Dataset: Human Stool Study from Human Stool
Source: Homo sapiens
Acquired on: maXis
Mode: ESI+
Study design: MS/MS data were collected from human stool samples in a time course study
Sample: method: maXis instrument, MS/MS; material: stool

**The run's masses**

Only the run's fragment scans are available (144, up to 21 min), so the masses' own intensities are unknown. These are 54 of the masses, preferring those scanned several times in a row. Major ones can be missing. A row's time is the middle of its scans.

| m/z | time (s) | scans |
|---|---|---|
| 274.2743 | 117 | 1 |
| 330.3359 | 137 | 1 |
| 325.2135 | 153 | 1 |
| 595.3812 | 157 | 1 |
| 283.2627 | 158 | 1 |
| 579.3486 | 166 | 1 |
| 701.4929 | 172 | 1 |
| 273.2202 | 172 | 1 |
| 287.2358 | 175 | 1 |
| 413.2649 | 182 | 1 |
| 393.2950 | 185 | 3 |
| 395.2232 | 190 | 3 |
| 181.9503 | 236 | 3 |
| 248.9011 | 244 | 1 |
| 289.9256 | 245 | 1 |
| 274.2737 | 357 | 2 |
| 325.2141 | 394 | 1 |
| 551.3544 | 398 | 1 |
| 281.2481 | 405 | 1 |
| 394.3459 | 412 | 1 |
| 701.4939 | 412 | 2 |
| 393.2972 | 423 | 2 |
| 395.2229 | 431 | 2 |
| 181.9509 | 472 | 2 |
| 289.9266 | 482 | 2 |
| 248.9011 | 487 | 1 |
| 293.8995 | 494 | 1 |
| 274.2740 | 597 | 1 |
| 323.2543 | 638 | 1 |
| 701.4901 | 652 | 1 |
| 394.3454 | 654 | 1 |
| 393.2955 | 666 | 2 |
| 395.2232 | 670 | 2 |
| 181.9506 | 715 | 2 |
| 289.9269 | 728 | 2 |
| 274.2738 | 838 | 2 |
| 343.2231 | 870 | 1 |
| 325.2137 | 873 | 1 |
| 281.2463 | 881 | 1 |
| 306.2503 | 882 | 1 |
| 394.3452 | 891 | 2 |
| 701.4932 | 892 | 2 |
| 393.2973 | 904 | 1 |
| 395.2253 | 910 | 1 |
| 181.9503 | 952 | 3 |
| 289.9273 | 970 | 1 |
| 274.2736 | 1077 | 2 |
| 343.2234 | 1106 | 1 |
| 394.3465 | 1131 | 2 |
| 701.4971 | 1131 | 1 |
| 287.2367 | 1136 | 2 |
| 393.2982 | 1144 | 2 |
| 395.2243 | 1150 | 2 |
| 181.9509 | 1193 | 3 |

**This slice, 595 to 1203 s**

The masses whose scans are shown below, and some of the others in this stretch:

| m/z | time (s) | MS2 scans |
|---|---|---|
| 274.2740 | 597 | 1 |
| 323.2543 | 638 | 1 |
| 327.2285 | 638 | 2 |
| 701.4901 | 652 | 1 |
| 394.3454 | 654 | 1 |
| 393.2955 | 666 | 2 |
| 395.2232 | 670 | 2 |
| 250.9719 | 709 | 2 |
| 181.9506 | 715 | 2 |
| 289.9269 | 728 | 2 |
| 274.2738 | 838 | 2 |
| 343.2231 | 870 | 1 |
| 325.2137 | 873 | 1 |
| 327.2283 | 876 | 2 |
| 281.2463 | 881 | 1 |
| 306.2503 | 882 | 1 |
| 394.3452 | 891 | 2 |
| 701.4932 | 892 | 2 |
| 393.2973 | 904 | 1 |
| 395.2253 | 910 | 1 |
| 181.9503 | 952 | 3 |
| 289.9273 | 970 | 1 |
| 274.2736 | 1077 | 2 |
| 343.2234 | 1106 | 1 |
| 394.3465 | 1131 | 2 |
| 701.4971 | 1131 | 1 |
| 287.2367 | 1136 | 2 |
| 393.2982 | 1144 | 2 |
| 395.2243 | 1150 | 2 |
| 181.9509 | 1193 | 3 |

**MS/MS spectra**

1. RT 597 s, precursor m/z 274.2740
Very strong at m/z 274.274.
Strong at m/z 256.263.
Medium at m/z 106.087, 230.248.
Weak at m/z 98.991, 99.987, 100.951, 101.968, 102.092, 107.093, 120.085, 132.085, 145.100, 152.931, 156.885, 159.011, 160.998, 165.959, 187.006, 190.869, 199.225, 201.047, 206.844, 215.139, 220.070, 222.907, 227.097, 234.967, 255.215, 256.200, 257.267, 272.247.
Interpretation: Ion formula C16H36NO2+; adduct and structure open. Estimated probability 0.95.
Possible structures (probability): Palmitic acid, CCCCCCCCCCCCCCCC(=O)O as [M+NH4]+: 25%; Lauryldiethanolamine, CCCCCCCCCCCCN(CCO)CCO as [M+H]+: 3%; not listed: 72%

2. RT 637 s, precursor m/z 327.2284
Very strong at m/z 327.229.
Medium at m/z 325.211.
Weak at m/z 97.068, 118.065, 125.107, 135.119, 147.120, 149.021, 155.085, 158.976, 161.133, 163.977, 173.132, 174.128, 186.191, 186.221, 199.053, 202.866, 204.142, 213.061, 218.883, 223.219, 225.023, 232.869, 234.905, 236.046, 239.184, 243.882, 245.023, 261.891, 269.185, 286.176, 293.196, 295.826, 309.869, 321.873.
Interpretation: Tentative composition C20H32NaO2+. Another ion of the same compound would help confirm this.

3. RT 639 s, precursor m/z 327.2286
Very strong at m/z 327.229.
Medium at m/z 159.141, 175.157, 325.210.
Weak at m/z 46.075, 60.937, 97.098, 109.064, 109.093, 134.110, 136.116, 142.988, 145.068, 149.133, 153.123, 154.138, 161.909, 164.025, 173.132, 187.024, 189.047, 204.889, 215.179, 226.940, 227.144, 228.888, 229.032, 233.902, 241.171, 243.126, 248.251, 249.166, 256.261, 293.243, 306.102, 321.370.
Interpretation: Tentative composition C20H32NaO2+. Another ion of the same compound would help confirm this.

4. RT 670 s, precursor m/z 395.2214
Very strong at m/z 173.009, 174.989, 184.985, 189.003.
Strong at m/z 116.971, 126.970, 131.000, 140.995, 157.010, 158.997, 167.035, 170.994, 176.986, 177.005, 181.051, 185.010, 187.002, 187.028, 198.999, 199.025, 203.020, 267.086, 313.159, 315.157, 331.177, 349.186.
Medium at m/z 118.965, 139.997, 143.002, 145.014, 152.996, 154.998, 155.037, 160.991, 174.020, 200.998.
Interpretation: Reads as metal adduct ion. Estimated probability 0.71.

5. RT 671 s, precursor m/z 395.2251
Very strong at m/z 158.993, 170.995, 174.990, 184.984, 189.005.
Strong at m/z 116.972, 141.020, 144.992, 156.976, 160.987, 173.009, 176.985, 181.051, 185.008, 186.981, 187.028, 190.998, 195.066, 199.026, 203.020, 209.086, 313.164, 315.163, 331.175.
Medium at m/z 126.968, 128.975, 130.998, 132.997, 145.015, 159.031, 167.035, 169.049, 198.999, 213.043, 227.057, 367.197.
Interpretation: Reads as metal adduct ion. A better scan would help confirm this. Estimated probability 0.62.

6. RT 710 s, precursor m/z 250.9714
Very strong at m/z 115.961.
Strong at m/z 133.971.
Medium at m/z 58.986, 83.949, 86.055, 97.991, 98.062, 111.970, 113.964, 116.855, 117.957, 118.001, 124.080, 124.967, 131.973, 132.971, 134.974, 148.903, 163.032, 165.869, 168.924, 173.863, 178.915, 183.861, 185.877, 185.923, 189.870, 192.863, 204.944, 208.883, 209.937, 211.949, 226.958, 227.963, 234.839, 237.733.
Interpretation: Ranked ion formulas (unconfirmed): C7H8ClN2O2S2+ 0.37.

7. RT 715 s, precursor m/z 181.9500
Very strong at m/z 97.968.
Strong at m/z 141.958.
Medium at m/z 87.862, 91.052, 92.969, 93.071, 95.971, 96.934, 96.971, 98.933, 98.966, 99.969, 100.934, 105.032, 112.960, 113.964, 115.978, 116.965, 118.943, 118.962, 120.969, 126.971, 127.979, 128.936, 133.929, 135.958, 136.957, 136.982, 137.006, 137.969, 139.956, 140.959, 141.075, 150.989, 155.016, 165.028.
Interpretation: Reads as inorganic or metal-containing ion. A better scan would help confirm this. Estimated probability 0.78.

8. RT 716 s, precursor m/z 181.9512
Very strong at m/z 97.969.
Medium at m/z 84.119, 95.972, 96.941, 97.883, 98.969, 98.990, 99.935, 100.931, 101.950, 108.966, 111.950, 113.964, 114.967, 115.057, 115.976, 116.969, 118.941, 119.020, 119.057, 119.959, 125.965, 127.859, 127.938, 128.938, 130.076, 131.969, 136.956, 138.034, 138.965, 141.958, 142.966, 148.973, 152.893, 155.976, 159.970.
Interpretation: Reads as inorganic or metal-containing ion. Estimated probability 0.80.

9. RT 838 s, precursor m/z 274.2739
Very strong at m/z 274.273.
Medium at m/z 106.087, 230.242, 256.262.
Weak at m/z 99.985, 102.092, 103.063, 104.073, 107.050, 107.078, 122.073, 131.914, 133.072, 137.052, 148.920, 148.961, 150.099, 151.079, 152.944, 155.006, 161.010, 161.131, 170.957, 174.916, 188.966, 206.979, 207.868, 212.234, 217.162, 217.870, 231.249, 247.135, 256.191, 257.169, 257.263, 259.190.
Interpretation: Tentative composition C16H36NO2+.

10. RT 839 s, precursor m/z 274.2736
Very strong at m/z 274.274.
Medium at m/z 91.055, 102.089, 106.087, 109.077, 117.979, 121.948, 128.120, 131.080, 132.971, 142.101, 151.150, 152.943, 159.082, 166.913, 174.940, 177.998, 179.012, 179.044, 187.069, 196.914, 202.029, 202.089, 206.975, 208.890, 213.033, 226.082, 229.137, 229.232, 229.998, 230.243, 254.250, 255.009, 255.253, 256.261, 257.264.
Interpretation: Tentative composition C16H36NO2+.

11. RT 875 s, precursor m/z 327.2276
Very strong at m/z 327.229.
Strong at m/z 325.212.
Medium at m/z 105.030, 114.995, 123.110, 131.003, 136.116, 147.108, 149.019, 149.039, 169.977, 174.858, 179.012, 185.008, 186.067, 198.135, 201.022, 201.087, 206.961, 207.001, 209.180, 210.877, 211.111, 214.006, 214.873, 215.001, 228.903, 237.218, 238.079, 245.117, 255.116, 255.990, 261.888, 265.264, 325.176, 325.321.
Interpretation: Tentative composition C20H32NaO2+. Another ion of the same compound would help confirm this.

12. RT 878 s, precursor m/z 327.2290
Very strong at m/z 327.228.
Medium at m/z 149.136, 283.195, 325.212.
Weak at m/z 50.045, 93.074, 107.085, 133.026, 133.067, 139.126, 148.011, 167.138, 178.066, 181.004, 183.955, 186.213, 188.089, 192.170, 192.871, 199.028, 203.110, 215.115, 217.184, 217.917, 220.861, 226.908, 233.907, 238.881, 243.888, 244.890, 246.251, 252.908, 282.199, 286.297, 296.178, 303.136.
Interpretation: Tentative composition C20H32NaO2+. Another ion of the same compound would help confirm this.

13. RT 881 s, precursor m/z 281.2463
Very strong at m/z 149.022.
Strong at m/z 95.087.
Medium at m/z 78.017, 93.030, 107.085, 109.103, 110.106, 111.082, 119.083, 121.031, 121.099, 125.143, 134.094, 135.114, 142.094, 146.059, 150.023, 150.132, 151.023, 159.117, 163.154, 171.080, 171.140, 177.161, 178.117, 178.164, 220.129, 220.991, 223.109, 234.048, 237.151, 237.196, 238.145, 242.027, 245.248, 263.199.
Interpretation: Fragments with one fitting formula: 111.082 C7H11O+, 109.103 C8H13+, 95.087 C7H11+.

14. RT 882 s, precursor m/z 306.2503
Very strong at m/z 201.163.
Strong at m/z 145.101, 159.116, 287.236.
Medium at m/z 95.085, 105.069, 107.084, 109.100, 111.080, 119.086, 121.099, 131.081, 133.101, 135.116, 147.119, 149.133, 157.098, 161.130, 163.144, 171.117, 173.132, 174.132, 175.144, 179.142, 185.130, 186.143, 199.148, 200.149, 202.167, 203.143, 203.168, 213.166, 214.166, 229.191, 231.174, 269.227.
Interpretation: Ion formula C20H33O2+; adduct and structure open. What was isolated is the M+1 isotope of that ion. Estimated probability 0.98.

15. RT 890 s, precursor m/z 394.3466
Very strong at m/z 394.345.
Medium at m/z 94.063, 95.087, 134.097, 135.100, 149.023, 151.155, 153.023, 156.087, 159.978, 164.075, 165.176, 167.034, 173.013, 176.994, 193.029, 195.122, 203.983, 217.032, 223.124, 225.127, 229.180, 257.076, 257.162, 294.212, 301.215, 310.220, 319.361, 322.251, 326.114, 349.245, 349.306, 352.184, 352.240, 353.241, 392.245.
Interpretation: [M+H]+ of C28H43N; probably DODPA, CC(C)(C)CC(C)(C)c1ccc(Nc2ccc(C(C)(C)CC(C)(C)C)cc2)cc1 or a near isomer.

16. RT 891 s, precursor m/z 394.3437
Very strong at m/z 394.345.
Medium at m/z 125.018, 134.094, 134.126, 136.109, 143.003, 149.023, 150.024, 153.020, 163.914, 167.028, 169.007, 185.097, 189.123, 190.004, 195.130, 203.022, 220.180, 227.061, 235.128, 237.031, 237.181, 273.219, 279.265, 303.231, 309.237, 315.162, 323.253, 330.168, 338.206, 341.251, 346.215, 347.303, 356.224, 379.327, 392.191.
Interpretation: Tentative composition C28H44N+. A better scan would help confirm this.

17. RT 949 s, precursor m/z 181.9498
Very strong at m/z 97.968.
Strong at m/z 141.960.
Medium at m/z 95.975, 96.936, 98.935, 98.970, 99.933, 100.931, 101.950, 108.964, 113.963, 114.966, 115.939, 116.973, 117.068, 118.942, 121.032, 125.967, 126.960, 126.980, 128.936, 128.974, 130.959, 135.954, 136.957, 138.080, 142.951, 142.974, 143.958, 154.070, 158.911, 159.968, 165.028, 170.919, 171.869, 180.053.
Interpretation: Reads as inorganic or metal-containing ion. A better scan would help confirm this. Estimated probability 0.78.

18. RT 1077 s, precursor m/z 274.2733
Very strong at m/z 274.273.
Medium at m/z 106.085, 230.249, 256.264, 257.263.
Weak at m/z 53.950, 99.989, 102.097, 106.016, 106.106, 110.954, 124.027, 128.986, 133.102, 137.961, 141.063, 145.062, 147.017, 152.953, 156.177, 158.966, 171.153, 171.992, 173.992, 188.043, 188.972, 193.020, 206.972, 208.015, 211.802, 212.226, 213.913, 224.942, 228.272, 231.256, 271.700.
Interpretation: Tentative composition C16H36NO2+.

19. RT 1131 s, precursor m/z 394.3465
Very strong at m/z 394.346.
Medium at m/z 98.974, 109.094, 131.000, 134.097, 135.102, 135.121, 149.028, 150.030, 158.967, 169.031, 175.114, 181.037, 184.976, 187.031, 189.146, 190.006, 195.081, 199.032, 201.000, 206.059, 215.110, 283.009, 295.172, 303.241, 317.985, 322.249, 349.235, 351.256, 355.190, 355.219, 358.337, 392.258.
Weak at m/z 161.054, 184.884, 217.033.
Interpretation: Ion formula C28H44N+; adduct and structure open. A better scan would help confirm this.

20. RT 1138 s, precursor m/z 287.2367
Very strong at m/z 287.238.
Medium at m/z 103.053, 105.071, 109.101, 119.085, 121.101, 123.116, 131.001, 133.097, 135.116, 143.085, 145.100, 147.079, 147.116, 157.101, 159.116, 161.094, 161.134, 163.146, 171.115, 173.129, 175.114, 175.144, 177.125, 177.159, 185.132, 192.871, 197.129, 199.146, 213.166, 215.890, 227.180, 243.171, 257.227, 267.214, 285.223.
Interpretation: Ion formula C20H31O+; adduct and structure open. Estimated probability 0.97.

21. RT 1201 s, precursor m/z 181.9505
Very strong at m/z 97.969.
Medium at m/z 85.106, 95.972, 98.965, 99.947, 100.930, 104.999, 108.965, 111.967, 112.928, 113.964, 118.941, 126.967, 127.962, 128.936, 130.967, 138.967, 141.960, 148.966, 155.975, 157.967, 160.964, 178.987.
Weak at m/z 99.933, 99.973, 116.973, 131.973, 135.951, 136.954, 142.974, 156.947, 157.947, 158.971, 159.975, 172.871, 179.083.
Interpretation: Reads as inorganic or metal-containing ion. Estimated probability 0.80.

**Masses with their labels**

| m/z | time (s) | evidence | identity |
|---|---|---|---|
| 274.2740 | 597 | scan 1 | C16H36NO2+ |
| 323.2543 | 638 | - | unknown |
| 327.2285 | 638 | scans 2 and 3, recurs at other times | tentatively C20H32NaO2+ (perhaps background, or a peak's tail) |
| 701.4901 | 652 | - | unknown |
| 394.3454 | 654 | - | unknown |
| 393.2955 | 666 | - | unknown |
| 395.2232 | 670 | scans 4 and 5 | probably a metal adduct ion |
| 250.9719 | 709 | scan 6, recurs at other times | unknown (perhaps background, or a peak's tail) |
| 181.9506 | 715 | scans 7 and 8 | probably an inorganic or metal-containing ion |
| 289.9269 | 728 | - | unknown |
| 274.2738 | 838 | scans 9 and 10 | tentatively C16H36NO2+ |
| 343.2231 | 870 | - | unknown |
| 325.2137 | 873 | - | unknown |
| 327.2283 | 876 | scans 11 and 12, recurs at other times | tentatively C20H32NaO2+ (perhaps background, or a peak's tail) |
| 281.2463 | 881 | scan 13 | unknown |
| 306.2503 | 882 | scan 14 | perhaps an isotope peak of C20H33O2+ |
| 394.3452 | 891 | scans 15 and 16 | likely DODPA or an isomer, C28H43N [M+H]+, usually a lab contaminant |
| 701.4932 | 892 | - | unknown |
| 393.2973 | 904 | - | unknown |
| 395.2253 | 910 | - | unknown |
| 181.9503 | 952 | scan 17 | probably an inorganic or metal-containing ion |
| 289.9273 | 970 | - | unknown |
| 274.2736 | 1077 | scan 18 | tentatively C16H36NO2+ |
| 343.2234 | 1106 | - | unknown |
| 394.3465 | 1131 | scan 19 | probably C28H44N+ |
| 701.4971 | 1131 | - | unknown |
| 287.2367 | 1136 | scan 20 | C20H31O+ |
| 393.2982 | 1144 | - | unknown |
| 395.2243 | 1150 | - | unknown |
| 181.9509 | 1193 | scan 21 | probably an inorganic or metal-containing ion |